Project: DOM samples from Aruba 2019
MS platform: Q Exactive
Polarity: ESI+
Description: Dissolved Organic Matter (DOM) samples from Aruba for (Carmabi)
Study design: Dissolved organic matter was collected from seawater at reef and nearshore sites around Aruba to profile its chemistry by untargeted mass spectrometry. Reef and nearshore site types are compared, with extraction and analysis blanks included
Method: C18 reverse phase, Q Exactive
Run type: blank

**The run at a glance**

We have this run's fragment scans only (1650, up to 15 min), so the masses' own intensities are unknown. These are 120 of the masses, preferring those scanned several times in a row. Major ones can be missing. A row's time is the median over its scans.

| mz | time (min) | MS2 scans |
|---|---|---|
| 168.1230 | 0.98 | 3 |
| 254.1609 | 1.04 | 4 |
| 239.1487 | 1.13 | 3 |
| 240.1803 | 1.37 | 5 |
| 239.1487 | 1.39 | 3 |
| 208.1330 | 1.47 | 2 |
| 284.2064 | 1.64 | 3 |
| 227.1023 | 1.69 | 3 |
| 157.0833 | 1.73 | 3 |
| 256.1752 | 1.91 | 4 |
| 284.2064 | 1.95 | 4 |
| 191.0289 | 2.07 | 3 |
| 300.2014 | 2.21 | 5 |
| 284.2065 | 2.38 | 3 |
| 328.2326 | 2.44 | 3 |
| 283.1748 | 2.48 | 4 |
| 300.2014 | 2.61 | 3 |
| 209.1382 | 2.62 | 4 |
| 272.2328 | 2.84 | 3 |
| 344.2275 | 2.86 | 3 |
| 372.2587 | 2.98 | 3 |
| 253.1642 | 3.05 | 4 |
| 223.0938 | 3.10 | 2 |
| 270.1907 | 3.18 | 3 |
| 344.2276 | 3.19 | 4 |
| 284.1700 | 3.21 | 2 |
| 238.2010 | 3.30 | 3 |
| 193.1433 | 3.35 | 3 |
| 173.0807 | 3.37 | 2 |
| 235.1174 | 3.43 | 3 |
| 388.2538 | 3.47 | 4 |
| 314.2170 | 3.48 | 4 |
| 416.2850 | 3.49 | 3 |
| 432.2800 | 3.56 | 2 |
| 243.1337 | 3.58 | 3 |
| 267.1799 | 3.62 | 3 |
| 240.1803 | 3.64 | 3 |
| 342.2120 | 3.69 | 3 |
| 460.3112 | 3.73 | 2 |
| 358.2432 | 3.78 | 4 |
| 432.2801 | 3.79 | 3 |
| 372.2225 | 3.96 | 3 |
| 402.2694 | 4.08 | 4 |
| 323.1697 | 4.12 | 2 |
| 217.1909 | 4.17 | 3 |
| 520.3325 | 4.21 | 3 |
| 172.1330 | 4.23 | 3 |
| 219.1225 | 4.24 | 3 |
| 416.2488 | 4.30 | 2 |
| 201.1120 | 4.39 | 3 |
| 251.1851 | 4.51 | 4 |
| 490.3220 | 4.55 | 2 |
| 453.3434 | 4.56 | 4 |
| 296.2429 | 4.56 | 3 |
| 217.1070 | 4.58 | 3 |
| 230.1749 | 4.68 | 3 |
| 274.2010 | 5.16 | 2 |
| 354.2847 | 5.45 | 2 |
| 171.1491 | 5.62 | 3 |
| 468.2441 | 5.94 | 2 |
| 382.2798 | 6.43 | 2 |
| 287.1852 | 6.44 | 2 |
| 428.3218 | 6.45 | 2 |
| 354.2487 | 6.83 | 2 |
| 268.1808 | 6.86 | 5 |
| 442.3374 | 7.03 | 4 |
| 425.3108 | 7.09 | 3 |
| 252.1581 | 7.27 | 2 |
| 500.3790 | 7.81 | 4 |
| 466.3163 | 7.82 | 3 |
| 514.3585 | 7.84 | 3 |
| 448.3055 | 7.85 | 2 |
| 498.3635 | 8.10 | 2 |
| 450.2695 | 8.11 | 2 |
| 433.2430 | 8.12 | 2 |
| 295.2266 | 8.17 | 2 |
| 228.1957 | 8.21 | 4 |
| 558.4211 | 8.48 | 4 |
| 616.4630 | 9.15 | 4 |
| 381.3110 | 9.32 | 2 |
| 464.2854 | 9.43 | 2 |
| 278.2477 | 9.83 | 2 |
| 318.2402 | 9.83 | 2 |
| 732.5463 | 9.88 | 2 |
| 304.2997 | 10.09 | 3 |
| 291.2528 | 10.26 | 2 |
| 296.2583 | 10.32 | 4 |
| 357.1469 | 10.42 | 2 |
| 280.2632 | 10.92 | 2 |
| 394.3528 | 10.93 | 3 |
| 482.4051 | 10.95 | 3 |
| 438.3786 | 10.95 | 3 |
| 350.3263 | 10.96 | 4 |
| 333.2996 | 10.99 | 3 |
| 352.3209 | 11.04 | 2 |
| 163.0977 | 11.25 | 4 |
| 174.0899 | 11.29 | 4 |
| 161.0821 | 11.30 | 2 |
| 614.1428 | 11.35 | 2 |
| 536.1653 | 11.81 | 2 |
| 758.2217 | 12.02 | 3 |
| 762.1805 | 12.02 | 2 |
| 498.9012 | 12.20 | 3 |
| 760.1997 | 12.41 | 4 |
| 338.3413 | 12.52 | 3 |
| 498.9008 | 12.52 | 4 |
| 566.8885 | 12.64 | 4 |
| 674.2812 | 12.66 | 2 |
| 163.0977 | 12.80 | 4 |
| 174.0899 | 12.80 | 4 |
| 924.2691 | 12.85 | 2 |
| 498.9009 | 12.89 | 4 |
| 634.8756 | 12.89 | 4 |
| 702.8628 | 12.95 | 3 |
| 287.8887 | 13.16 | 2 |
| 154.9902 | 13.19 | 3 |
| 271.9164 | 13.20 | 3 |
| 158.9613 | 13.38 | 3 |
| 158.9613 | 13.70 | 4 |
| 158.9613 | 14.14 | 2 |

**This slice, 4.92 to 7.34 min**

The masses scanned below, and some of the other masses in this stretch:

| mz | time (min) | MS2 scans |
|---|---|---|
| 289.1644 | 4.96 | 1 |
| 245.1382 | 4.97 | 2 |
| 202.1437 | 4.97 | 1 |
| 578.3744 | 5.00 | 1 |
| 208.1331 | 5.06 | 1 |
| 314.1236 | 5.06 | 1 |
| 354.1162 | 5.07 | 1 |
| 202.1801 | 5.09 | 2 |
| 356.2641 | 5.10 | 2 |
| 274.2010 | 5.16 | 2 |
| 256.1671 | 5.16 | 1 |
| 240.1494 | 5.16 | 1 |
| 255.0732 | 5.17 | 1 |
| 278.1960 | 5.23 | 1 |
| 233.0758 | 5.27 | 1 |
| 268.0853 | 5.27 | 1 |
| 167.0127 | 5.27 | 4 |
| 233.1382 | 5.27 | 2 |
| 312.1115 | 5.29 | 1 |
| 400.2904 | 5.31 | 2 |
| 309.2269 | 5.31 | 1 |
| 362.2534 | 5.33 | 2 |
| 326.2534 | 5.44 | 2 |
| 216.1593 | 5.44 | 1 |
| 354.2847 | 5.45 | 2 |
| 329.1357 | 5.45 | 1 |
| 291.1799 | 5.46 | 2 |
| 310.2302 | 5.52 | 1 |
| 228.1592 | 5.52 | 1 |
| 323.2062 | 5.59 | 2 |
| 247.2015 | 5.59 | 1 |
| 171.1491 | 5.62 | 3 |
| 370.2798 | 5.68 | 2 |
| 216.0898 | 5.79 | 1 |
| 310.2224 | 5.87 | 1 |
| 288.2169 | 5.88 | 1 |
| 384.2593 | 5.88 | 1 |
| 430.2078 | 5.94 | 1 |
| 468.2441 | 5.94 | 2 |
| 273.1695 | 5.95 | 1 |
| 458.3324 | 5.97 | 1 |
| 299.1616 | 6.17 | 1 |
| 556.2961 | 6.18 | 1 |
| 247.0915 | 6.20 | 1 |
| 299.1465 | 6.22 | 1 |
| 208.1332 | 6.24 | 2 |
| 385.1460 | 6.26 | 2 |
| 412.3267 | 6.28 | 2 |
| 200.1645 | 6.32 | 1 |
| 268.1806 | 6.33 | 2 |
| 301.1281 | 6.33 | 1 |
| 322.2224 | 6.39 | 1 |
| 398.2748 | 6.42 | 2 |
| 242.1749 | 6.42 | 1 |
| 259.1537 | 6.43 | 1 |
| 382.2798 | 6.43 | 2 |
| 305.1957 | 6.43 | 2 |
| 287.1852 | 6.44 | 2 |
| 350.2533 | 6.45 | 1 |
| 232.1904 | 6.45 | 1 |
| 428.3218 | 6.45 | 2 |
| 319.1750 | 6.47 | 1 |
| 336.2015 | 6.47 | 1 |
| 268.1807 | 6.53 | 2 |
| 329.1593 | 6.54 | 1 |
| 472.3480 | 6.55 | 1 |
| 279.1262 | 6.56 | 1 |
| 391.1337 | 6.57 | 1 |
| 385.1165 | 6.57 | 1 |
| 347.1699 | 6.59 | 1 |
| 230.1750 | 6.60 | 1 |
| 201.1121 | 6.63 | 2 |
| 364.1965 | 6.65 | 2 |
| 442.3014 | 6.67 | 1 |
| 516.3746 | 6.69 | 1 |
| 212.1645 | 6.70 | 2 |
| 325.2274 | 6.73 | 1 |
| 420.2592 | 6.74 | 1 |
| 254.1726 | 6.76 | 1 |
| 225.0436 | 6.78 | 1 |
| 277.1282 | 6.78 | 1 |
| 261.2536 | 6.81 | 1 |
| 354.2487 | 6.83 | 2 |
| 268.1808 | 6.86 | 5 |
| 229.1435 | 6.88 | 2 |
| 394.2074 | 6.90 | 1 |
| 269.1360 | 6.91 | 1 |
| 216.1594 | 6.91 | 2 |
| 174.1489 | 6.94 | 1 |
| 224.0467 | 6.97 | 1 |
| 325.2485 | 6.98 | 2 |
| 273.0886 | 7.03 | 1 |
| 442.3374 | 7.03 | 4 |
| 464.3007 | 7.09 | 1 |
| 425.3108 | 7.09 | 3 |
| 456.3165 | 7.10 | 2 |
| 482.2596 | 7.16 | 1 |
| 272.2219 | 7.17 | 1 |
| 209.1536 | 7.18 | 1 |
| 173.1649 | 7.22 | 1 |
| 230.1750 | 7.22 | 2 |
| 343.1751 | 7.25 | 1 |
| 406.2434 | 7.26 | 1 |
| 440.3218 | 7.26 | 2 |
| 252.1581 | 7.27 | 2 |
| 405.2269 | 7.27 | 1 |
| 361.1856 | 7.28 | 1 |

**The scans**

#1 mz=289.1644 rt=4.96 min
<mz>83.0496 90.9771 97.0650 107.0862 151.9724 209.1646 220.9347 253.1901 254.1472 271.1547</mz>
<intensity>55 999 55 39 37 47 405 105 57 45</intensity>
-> Fragments with one fitting formula: 97.0650 C6H9O+, 83.0496 C5H7O+.

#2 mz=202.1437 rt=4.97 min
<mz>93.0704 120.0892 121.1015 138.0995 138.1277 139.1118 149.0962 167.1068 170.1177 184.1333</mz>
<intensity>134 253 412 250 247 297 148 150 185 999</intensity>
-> [M+H]+ of C10H19NO3; best candidate, uncertain: 10-amino-10-oxodecanoic acid, NC(=O)CCCCCCCCC(=O)O. Confidence 0.59. Likely class: Fatty Acyls.
Ranked candidates for C10H19NO3 [M+H]+: 10-amino-10-oxodecanoic acid, NC(=O)CCCCCCCCC(=O)O (59%); 8-amino-3,6-dimethyl-8-oxooctanoic acid, CC(CCC(C)CC(=O)O)CC(N)=O (8%); other (33%)
Assigned peaks: 93.0704: C7H9+; 121.1015: C9H13+; 138.1277: C9H16N+; 139.1118: C9H15O+; 149.0962: C10H13O+; 167.1068: C10H15O2+; 170.1177: C9H16NO2+; 184.1333: C10H18NO2+

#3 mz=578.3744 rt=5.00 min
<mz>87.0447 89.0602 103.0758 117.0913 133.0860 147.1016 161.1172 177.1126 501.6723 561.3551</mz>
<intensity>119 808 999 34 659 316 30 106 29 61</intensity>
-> [M+NH4]+ of C25H52O13, probably COCCOCCOCCOCCOCCOCCOCCOCCOCCOCCOCCOCCO. Confidence 0.70.
Ranked candidates for C25H52O13 [M+NH4]+: COCCOCCOCCOCCOCCOCCOCCOCCOCCOCCOCCOCCO (70%); other (30%)
Assigned peaks: 87.0447: C4H7O2+; 89.0602: C4H9O2+; 103.0758: C5H11O2+ (*CCOCCOC); 133.0860: C6H13O3+; 147.1016: C7H15O3+ (*CCOCCOCCOC); 177.1126: C8H17O4+

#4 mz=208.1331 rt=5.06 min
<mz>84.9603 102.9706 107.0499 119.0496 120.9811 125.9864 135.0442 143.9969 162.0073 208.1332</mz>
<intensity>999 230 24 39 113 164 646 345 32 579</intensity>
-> The ion is C12H18NO2+. Much of the strong signal is not assigned to this ion.

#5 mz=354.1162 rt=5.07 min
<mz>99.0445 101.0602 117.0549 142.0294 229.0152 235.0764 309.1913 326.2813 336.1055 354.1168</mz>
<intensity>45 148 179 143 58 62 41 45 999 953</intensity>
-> Neutral losses: H2O to 336.1055. Tentative formulas, best first: C20H20NO3S+, score 0.64; C14H21NNaO8+, score 0.16. If right, neutral C20H19NO3S, [M+H]+. Under C20H20NO3S+: assigned ions: 336.1055 C20H18NO2S+, 235.0764 C16H11O2+, 117.0549 C5H9O3+, 101.0602 C5H9O2+, 99.0445 C5H7O2+.

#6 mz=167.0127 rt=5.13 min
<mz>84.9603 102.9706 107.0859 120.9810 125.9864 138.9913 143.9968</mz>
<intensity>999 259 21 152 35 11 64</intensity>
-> Reads as inorganic or metal-containing ion. Confidence 0.80.

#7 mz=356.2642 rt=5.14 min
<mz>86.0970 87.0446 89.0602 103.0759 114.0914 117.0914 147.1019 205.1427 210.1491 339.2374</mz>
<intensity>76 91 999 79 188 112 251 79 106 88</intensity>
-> Best ion formula, uncertain: C16H38NO7+. Confidence 0.60.
Assigned peaks: 86.0970: C5H12N+; 87.0446: C4H7O2+; 89.0602: C4H9O2+; 103.0759: C5H11O2+; 114.0914: C6H12NO+; 117.0914: C6H13O2+; 147.1019: C7H15O3+; 339.2374: C16H35O7+

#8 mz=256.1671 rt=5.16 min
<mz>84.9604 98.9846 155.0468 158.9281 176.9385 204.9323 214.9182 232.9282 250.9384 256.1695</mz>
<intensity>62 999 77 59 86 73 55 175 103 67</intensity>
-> Tentative formulas, best first: C10H27NO4P+, score 0.10.

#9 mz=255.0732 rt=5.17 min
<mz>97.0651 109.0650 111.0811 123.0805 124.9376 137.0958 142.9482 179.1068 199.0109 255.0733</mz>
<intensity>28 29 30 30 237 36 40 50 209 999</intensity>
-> Neutral losses: C4H8 to 199.0109. Fragments with one fitting formula: 123.0805 C8H11O+, 109.0650 C7H9O+, 97.0651 C6H9O+.

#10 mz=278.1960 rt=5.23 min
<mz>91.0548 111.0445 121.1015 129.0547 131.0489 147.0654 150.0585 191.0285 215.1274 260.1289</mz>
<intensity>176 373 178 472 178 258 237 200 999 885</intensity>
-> Fragments with one fitting formula: 147.0654 C6H11O4+, 121.1015 C9H13+, 91.0548 C7H7+. Possible markers: 91.0548 (benzyl or tropylium).

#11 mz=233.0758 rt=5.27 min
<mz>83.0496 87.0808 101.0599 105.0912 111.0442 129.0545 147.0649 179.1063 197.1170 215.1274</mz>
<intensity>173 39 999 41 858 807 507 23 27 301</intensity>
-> Fragments with one fitting formula: 129.0545 C6H9O3+, 101.0599 C5H9O2+.

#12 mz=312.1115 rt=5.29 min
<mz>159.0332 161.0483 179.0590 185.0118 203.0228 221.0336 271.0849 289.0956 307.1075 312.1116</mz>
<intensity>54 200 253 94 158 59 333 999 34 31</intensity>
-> Likely calcium adduct ion: CaC13H22NO5+. Confidence 0.62.

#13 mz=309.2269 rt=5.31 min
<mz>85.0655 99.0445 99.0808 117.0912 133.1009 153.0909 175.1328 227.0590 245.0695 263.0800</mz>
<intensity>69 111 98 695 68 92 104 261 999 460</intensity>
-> Ion C15H33O6+, likely [M+H]+ of C15H32O6; structure open. Much of the strong signal is not assigned to this ion.

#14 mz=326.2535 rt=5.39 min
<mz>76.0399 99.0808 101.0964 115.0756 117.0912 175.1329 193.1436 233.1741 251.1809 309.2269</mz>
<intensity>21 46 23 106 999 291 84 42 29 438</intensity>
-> Tentatively PPG (5), CC(O)COC(C)COC(C)COC(C)COC(C)CO or a related isomer (C15H32O6, [M+NH4]+). Confidence 0.57. Likely class: Organooxygen compounds.
Ranked candidates for C15H32O6 [M+NH4]+: PPG (5), CC(O)COC(C)COC(C)COC(C)COC(C)CO (33%); OCCCOCCCOCCCOCCCOCCCO (22%); CC(O)COCC(C)OCC(C)OCC(C)OCC(C)O (in silico) (6%); CC(O)COC(C)COCC(C)OCC(C)OCC(C)O (4%); CC(O)COCC(C)OC(C)COCC(C)OC(C)CO (3%); other (32%)
Assigned peaks: 99.0808: C6H11O+; 115.0756: C6H11O2+; 117.0912: C6H13O2+; 175.1329: C9H19O3+; 193.1436: C9H21O4+; 309.2269: C15H33O6+

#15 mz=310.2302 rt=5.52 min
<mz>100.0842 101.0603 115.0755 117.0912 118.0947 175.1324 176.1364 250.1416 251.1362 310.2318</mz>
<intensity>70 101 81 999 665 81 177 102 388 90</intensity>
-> The ion is C15H33O6+. What was isolated is the M+1 isotope of that ion.

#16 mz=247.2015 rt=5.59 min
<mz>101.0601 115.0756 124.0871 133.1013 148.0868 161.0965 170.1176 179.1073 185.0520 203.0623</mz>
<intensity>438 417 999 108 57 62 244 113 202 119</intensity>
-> Fragments with one fitting formula: 115.0756 C6H11O2+, 101.0601 C5H9O2+.

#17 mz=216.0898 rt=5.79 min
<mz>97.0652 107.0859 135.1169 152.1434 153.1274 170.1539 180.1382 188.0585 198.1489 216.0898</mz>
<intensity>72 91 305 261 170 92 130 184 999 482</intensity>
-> Neutral losses: C2H4 to 188.0585. Fragments with one fitting formula: 153.1274 C10H17O+, 107.0859 C8H11+, 97.0652 C6H9O+.

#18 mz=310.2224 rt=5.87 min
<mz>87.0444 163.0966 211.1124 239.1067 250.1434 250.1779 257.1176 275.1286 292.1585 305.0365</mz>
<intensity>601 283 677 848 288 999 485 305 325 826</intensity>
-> Fragments with one fitting formula: 163.0966 C7H15O4+, 87.0444 C4H7O2+.

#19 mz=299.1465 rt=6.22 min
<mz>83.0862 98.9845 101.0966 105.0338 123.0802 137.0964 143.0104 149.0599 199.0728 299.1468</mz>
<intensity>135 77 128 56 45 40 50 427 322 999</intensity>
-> Fragments with one fitting formula: 137.0964 C9H13O+, 123.0802 C8H11O+, 101.0966 C6H13O+, 83.0862 C6H11+. Tentative formulas, best first: C13H24NaO6+, score 0.27.

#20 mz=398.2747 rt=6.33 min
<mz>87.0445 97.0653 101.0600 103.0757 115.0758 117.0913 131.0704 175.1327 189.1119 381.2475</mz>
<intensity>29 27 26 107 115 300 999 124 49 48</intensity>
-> Ion C18H40NO8+, likely [M+NH4]+ of C18H36O8; structure open. Confidence 0.95. Likely class: Organooxygen compounds.
Ranked candidates for C18H36O8 [M+NH4]+: CC(O)COC(C)COC(C)COC(C)COC(C)COC(C)C(=O)O (in silico) (14%); CC(O)COC(C)COC(C)COC(C)C(=O)OC(C)COC(C)CO (5%); other (81%)
Assigned peaks: 103.0757: C5H11O2+; 115.0758: C6H11O2+; 117.0913: C6H13O2+; 131.0704: C6H11O3+; 175.1327: C9H19O3+; 189.1119: C9H17O4+

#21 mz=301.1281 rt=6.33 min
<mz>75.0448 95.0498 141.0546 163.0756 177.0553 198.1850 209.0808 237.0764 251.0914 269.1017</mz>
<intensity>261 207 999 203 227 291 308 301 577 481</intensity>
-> Ion C14H21O7+, likely [M+H]+ of C14H20O7; structure open. Confidence 0.93.
Assigned peaks: 75.0448: C3H7O2+; 95.0498: C6H7O+; 141.0546: C7H9O3+; 163.0756: C10H11O2+; 209.0808: C11H13O4+; 237.0764: C12H13O5+; 251.0914: C13H15O5+; 269.1017: C13H17O6+

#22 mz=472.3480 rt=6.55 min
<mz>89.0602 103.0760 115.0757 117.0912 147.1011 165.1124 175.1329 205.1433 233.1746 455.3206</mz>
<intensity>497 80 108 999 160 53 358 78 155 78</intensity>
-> Ion C22H50NO9+, likely [M+NH4]+ of C22H46O9; structure open. Confidence 0.98.
Ranked candidates for C22H46O9 [M+NH4]+: CC(CO)OCC(C)OCC(C)OCC(C)OCC(C)OCC(C)OCCOCCO (in silico) (9%); COCC(O)COC(C)COC(C)COC(C)COC(C)COC(C)COC(C)CO (4%); other (87%)
Assigned peaks: 89.0602: C4H9O2+; 103.0760: C5H11O2+; 115.0757: C6H11O2+; 117.0912: C6H13O2+; 147.1011: C7H15O3+; 165.1124: C7H17O4+; 175.1329: C9H19O3+; 205.1433: C10H21O4+; 233.1746: C12H25O4+

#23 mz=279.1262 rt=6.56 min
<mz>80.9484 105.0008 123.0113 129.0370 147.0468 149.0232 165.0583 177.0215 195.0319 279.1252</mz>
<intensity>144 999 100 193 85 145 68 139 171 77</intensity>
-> Tentative formulas, best first: C12H23O5S+, score 0.35.

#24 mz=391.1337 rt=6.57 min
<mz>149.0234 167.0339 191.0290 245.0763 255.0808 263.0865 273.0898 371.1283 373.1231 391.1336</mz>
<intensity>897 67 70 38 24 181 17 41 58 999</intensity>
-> Tentative formulas, best first: C24H20FO4+, score 0.37.

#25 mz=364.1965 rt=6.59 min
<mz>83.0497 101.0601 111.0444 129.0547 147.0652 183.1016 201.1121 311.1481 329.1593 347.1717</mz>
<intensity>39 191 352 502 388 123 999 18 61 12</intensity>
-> [M+NH4]+ of C16H26O8; best candidate, uncertain: 6-[4-(5-carboxypentanoyloxy)butoxy]-6-oxohexanoic acid, O=C(O)CCCCC(=O)OCCCCOC(=O)CCCCC(=O)O. Confidence 0.63.
Ranked candidates for C16H26O8 [M+NH4]+: 6-[4-(5-carboxypentanoyloxy)butoxy]-6-oxohexanoic acid, O=C(O)CCCCC(=O)OCCCCOC(=O)CCCCC(=O)O (63%); 6-[3-(5-carboxypentanoyloxy)butoxy]-6-oxohexanoic acid, CC(CCOC(=O)CCCCC(=O)O)OC(=O)CCCCC(=O)O (15%); other (22%)
Assigned peaks: 101.0601: C5H9O2+; 111.0444: C6H7O2+; 129.0547: C6H9O3+; 147.0652: C6H11O4+; 183.1016: C10H15O3+; 201.1121: C10H17O4+; 329.1593: C16H25O7+

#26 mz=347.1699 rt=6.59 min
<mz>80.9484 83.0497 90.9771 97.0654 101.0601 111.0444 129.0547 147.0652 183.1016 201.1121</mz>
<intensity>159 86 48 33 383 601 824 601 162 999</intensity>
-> Appears at about the same time as scan 25, and together they fit one molecule, C16H26O8, as [M+NH4]+ there and [M+H]+ here. That would make the ion C16H27O8+.
Ranked candidates for C16H26O8 [M+H]+: 6-[4-(5-carboxypentanoyloxy)butoxy]-6-oxohexanoic acid, O=C(O)CCCCC(=O)OCCCCOC(=O)CCCCC(=O)O (46%); 6-[3-(5-carboxypentanoyloxy)butoxy]-6-oxohexanoic acid, CC(CCOC(=O)CCCCC(=O)O)OC(=O)CCCCC(=O)O (15%); CC(COC(=O)CCCCC(=O)O)COC(=O)CCCCC(=O)O (5%); other (34%)
Assigned peaks: 83.0497: C5H7O+; 101.0601: C5H9O2+; 111.0444: C6H7O2+; 129.0547: C6H9O3+; 147.0652: C6H11O4+; 183.1016: C10H15O3+; 201.1121: C10H17O4+

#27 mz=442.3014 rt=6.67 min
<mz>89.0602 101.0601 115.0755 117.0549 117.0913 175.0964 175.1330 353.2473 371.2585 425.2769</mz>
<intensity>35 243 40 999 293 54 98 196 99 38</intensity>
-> Ion C20H44NO9+, likely [M+NH4]+ of C20H40O9; structure open. Confidence 0.94.
Assigned peaks: 101.0601: C5H9O2+; 115.0755: C6H11O2+; 117.0549: C5H9O3+; 117.0913: C6H13O2+; 175.0964: C8H15O4+; 175.1330: C9H19O3+

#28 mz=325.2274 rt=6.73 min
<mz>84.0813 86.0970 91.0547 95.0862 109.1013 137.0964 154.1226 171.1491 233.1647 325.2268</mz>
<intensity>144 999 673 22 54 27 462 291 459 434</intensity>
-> Formula C21H29N2O, ion [M]+. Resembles Denatonium (CC[N+](CC)(CC(=O)Nc1c(C)cccc1C)Cc1ccccc1) but not peak for peak; possibly an isomer.
Assigned peaks: 84.0813: C5H10N+; 86.0970: C5H12N+; 91.0547: C7H7+; 233.1647: C14H21N2O+; 325.2268: C21H29N2O+ precursor

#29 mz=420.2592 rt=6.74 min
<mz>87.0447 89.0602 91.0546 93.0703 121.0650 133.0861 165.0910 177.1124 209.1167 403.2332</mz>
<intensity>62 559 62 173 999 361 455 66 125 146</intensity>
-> [M+NH4]+ of C20H34O8, probably OCCOCCOCCOCCOCCOCCOCCOc1ccccc1. Confidence 0.78.
Ranked candidates for C20H34O8 [M+NH4]+: OCCOCCOCCOCCOCCOCCOCCOc1ccccc1 (78%); other (22%)
Assigned peaks: 87.0447: C4H7O2+; 89.0602: C4H9O2+ (*CCOCCO); 91.0546: C7H7+; 93.0703: C7H9+; 121.0650: C8H9O+ (*CCOc1ccccc1); 133.0861: C6H13O3+ (*CCOCCOCCO); 165.0910: C10H13O2+ (*CCOCCOc1ccccc1); 177.1124: C8H17O4+ (*CCOCCOCCOCCO); 209.1167: C12H17O3+ (*CCOCCOCCOc1ccccc1); 403.2332: C20H35O8+

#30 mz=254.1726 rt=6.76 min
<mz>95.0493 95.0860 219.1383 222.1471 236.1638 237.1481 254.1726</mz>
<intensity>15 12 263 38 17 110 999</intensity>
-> Neutral losses: CH4O to 222.1471.

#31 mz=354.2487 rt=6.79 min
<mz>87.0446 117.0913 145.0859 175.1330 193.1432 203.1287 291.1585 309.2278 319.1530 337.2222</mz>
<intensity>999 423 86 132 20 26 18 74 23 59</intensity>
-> Ion C16H36NO7+, likely [M+NH4]+ of C16H32O7; structure open. Confidence 0.99.
Ranked candidates for C16H32O7 [M+NH4]+: CC(O)COC(C)COC(C)COC(C)COC(C)COC=O (in silico) (8%); O=COCCCOCCCOCCCOCCCOCCCO (in silico) (6%); other (86%)
Assigned peaks: 87.0446: C4H7O2+; 117.0913: C6H13O2+; 145.0859: C7H13O3+; 175.1330: C9H19O3+; 309.2278: C15H33O6+; 337.2222: C16H33O7+

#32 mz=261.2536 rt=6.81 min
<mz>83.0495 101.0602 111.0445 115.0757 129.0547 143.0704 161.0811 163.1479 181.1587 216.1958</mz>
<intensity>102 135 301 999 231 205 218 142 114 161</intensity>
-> Best ion formula, uncertain: C14H33N2O2+. This ion alone may not settle the call. Confidence 0.59.
Assigned peaks: 83.0495: C5H7O+; 101.0602: C5H9O2+; 115.0757: C6H11O2+; 216.1958: C12H26NO2+

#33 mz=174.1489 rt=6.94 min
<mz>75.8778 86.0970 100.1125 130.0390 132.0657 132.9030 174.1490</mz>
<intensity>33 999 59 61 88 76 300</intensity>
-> Ion C9H20NO2+, likely [M+H]+ of C9H19NO2; structure open. Confidence 0.95.
Assigned peaks: 86.0970: C5H12N+; 100.1125: C6H14N+; 174.1490: C9H20NO2+ precursor

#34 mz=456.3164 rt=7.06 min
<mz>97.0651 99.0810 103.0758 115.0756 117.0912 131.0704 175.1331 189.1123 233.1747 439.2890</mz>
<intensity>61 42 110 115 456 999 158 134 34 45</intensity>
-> Ion C21H46NO9+, likely [M+NH4]+ of C21H42O9; structure open. Confidence 0.98.
Ranked candidates for C21H42O9 [M+NH4]+: CC(O)COC(C)COC(C)COC(C)COC(C)COC(C)COC(C)C(=O)O (in silico) (19%); CC(O)COC(C)COC(C)COC(C)COC(C)COC(C)COCCC(=O)O (8%); other (73%)
Assigned peaks: 97.0651: C6H9O+; 99.0810: C6H11O+; 103.0758: C5H11O2+; 115.0756: C6H11O2+; 117.0912: C6H13O2+; 131.0704: C6H11O3+; 175.1331: C9H19O3+; 189.1123: C9H17O4+

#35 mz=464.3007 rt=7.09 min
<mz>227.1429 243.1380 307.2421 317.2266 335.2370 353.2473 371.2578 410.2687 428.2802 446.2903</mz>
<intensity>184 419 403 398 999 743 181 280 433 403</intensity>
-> Level 3: related to the [M+H]+ ion of a known compound, CC(CCC(=O)OCCN)C1CCC2C3C(O)CC4CC(O)CCC4(C)C3CC(=O)C12C, with +O -H2 (+13.9793 Da). Ion C26H42NO6+, neutral C26H41NO6. Probably CH2 oxidized to a carbonyl; the site is not known. The formula is firmer than the structure.
Assigned peaks: 227.1429: C16H19O+; 243.1380: C16H19O2+; 307.2421: C23H31+; 317.2266: C24H29+; 335.2370: C24H31O+; 353.2473: C24H33O2+; 371.2578: C24H35O3+; 410.2687: C26H36NO3+; 428.2802: C26H38NO4+; 446.2903: C26H40NO5+

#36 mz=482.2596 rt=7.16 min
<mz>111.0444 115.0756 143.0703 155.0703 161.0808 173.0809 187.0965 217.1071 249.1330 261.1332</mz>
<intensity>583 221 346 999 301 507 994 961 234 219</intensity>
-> Ion C21H40NO11+, likely [M+NH4]+ of C21H36O11; structure open. Confidence 0.96.
Assigned peaks: 111.0444: C6H7O2+; 115.0756: C6H11O2+; 143.0703: C7H11O3+; 155.0703: C8H11O3+; 161.0808: C7H13O4+; 173.0809: C8H13O4+; 187.0965: C9H15O4+; 217.1071: C10H17O5+; 249.1330: C11H21O6+; 261.1332: C12H21O6+

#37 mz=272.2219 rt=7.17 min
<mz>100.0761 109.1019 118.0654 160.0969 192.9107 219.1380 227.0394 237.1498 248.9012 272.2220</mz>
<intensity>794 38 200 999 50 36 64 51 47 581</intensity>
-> Ion C15H30NO3+, likely [M+H]+ of C15H29NO3; structure open. This scan alone may not settle the call. Confidence 0.89.
Assigned peaks: 100.0761: C5H10NO+; 118.0654: C8H8N+; 160.0969: C7H14NO3+; 272.2220: C15H30NO3+ precursor

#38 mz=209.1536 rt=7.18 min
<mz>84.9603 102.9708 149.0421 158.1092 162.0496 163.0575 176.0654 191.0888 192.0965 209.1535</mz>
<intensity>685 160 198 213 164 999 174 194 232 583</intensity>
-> Ion C13H21O2+, likely [M+H]+ of C13H20O2; structure open.

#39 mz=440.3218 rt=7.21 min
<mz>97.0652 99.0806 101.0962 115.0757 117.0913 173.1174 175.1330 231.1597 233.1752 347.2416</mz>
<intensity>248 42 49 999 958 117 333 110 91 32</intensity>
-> Ion C21H46NO8+, likely [M+NH4]+ of C21H42O8; structure open. Confidence 0.98.
Ranked candidates for C21H42O8 [M+NH4]+: CC(O)COC(C)COC(C)COC(C)COC(C)COC(C)COCC1CO1 (in silico) (13%); other (87%)
Assigned peaks: 97.0652: C6H9O+; 99.0806: C6H11O+; 101.0962: C6H13O+; 115.0757: C6H11O2+; 117.0913: C6H13O2+; 173.1174: C9H17O3+; 175.1330: C9H19O3+; 231.1597: C12H23O4+; 233.1752: C12H25O4+

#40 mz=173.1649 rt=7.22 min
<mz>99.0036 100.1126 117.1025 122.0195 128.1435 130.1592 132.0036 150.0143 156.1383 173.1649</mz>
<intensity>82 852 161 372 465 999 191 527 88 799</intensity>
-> Ion C9H21N2O+, likely [M+H]+ of C9H20N2O; structure open. Confidence 0.77.
Ranked candidates for C9H20N2O [M+H]+: 1,1-dibutylurea, CCCCN(CCCC)C(N)=O (26%); other (74%)
Assigned peaks: 100.1126: C6H14N+; 117.1025: C5H13N2O+; 128.1435: C8H18N+; 130.1592: C8H20N+; 156.1383: C9H18NO+; 173.1649: C9H21N2O+ precursor

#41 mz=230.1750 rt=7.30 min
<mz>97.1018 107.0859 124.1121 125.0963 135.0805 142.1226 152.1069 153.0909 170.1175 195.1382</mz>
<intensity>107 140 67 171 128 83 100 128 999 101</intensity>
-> Ion C12H24NO3+, likely [M+H]+ of C12H23NO3; structure open. Confidence 0.75.
Assigned peaks: 97.1018: C7H13+; 107.0859: C8H11+; 124.1121: C8H14N+; 125.0963: C8H13O+; 135.0805: C9H11O+; 142.1226: C8H16NO+; 152.1069: C9H14NO+; 153.0909: C9H13O2+; 170.1175: C9H16NO2+; 195.1382: C12H19O2+

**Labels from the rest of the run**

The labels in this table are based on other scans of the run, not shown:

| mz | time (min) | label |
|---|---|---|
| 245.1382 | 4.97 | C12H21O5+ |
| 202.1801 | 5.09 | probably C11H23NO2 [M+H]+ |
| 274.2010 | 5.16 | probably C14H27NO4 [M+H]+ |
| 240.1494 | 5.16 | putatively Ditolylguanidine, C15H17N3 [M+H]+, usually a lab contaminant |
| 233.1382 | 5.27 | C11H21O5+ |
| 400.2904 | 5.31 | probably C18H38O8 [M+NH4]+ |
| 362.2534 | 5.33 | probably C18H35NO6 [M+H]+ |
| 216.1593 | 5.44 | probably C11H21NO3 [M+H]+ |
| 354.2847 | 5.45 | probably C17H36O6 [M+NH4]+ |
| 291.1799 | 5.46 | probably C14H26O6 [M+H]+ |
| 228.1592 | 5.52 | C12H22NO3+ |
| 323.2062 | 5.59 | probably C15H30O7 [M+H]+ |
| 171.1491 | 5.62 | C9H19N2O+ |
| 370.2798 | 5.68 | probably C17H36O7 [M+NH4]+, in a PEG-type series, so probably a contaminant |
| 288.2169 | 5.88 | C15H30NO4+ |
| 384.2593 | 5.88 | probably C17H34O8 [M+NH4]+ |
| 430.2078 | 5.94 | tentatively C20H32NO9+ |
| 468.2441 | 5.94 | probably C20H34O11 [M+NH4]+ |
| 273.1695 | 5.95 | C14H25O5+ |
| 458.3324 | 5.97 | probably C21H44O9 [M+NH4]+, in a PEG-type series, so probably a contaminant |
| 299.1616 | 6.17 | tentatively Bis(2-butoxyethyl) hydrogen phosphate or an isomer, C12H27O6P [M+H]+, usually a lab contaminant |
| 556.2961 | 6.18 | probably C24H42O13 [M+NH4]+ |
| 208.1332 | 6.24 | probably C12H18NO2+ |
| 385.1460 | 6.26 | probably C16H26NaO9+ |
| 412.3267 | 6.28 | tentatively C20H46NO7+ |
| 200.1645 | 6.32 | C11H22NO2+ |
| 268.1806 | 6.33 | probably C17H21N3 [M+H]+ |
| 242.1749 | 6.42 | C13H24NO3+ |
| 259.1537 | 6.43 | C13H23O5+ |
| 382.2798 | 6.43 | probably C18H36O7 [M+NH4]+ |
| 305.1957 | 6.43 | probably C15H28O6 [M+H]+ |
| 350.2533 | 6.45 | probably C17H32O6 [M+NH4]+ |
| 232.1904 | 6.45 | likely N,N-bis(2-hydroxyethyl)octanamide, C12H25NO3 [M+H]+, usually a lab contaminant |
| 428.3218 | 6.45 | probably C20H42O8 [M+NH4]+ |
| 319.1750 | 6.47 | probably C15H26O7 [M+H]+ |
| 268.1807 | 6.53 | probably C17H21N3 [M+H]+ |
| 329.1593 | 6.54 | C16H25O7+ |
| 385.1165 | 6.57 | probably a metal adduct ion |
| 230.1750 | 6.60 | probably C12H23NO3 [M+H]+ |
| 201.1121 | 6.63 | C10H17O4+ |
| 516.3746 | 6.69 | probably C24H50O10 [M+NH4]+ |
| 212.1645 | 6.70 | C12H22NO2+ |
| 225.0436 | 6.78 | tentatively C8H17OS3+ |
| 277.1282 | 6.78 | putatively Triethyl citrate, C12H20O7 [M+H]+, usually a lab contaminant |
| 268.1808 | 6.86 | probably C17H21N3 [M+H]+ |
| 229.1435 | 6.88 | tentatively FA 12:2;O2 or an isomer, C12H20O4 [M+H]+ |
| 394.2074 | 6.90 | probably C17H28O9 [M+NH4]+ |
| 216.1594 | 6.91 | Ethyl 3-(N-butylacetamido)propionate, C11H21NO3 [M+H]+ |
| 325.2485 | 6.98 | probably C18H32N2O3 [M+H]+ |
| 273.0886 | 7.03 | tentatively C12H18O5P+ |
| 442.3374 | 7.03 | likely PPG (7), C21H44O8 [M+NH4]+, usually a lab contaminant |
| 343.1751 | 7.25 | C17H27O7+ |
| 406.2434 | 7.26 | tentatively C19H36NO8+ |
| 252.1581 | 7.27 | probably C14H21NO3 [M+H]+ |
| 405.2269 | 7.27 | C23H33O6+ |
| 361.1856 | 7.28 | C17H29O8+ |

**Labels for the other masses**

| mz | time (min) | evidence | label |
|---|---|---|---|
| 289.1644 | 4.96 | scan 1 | not assigned |
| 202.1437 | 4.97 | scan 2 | tentatively 10-amino-10-oxodecanoic acid, C10H19NO3 [M+H]+ |
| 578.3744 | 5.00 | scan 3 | likely COCCOCCOCCOCCOCCOCCOCCOCCOCCOCCOCCOCCO, C25H52O13 [M+NH4]+, usually a lab contaminant |
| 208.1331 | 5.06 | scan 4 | probably C12H18NO2+ (the spectrum may be mixed) |
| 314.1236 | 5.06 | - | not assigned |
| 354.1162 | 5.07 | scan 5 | not assigned |
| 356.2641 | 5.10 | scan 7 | tentatively C16H38NO7+ |
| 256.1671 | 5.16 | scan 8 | not assigned |
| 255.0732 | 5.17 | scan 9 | not assigned |
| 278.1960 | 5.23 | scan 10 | not assigned |
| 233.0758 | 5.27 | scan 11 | not assigned |
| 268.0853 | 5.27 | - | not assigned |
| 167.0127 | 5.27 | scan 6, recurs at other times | probably an inorganic or metal-containing ion (perhaps background, or a peak's tail) |
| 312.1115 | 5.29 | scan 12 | probably a calcium adduct ion |
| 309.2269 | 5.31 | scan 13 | probably C15H32O6 [M+H]+ (the spectrum may be mixed) |
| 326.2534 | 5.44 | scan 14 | tentatively PPG (5) or an isomer, C15H32O6 [M+NH4]+, usually a lab contaminant |
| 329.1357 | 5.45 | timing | probably [M+K]+ of the molecule that gives 291.1799 (C14H26O6) |
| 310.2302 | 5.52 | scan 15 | perhaps an isotope peak of C15H33O6+ |
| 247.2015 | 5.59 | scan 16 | not assigned |
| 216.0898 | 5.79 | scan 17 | not assigned |
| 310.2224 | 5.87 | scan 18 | not assigned |
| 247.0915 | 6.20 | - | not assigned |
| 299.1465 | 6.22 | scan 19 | not assigned |
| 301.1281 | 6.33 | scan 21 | probably C14H20O7 [M+H]+ |
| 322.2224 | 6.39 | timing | probably [M+NH4]+ of the molecule that gives 305.1957 (C15H28O6) |
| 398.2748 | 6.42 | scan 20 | probably C18H36O8 [M+NH4]+ |
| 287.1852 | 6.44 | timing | probably [M+H-H2O]+ of the molecule that gives 305.1957 (C15H28O6) |
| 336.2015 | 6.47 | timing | probably [M+NH4]+ of the molecule that gives 319.1750 (C15H26O7) |
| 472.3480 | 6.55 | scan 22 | probably C22H46O9 [M+NH4]+ |
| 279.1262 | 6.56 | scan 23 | not assigned |
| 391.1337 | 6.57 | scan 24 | not assigned |
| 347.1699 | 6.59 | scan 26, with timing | probably [M+H]+ of the molecule that gives 364.1965 (C16H26O8), usually a lab contaminant |
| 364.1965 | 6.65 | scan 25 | tentatively 6-[4-(5-carboxypentanoyloxy)butoxy]-6-oxohexanoic acid, C16H26O8 [M+NH4]+, usually a lab contaminant |
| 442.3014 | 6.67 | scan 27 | probably C20H40O9 [M+NH4]+ |
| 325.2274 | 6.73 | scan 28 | tentatively Denatonium or an isomer, C21H29N2O [M]+, usually a lab contaminant |
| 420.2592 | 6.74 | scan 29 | likely OCCOCCOCCOCCOCCOCCOCCOc1ccccc1, C20H34O8 [M+NH4]+, usually a lab contaminant |
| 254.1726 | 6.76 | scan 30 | not assigned |
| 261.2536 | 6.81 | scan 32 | tentatively C14H33N2O2+ |
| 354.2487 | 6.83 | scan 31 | probably C16H32O7 [M+NH4]+ |
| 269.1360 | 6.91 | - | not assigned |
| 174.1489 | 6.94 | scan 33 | probably C9H19NO2 [M+H]+ |
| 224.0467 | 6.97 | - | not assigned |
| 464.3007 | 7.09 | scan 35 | probably C26H41NO6 [M+H]+ |
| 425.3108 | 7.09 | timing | probably [M+H]+ of the molecule that gives 442.3374 (likely PPG (7)), usually a lab contaminant |
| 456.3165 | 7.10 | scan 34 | probably C21H42O9 [M+NH4]+ |
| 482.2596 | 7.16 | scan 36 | probably C21H36O11 [M+NH4]+ |
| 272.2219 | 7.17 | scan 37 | probably C15H29NO3 [M+H]+ |
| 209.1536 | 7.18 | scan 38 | probably C13H20O2 [M+H]+ |
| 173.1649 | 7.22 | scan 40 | probably C9H20N2O [M+H]+ |
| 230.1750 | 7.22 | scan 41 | probably C12H23NO3 [M+H]+ |
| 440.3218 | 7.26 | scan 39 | probably C21H42O8 [M+NH4]+ |

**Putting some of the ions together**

- At 5.46 min, 2 masses probably come from one molecule, C14H26O6: 291.1799 [M+H]+ and 329.1357 [M+K]+.
- At 6.43 min, 3 masses probably come from one molecule, C15H28O6: 305.1957 [M+H]+, 322.2224 [M+NH4]+ and 287.1852 [M+H-H2O]+.
- At 6.47 min, 2 masses probably come from one molecule, C15H26O7: 319.1750 [M+H]+ and 336.2015 [M+NH4]+.
- At 6.65 min, 2 masses probably come from one molecule, tentatively 6-[4-(5-carboxypentanoyloxy)butoxy]-6-oxohexanoic acid (C16H26O8), usually a lab contaminant: 364.1965 [M+NH4]+ and 347.1699 [M+H]+.
- At 7.03 min, 2 masses probably come from one molecule, likely PPG (7) (C21H44O8), usually a lab contaminant: 442.3374 [M+NH4]+ and 425.3108 [M+H]+.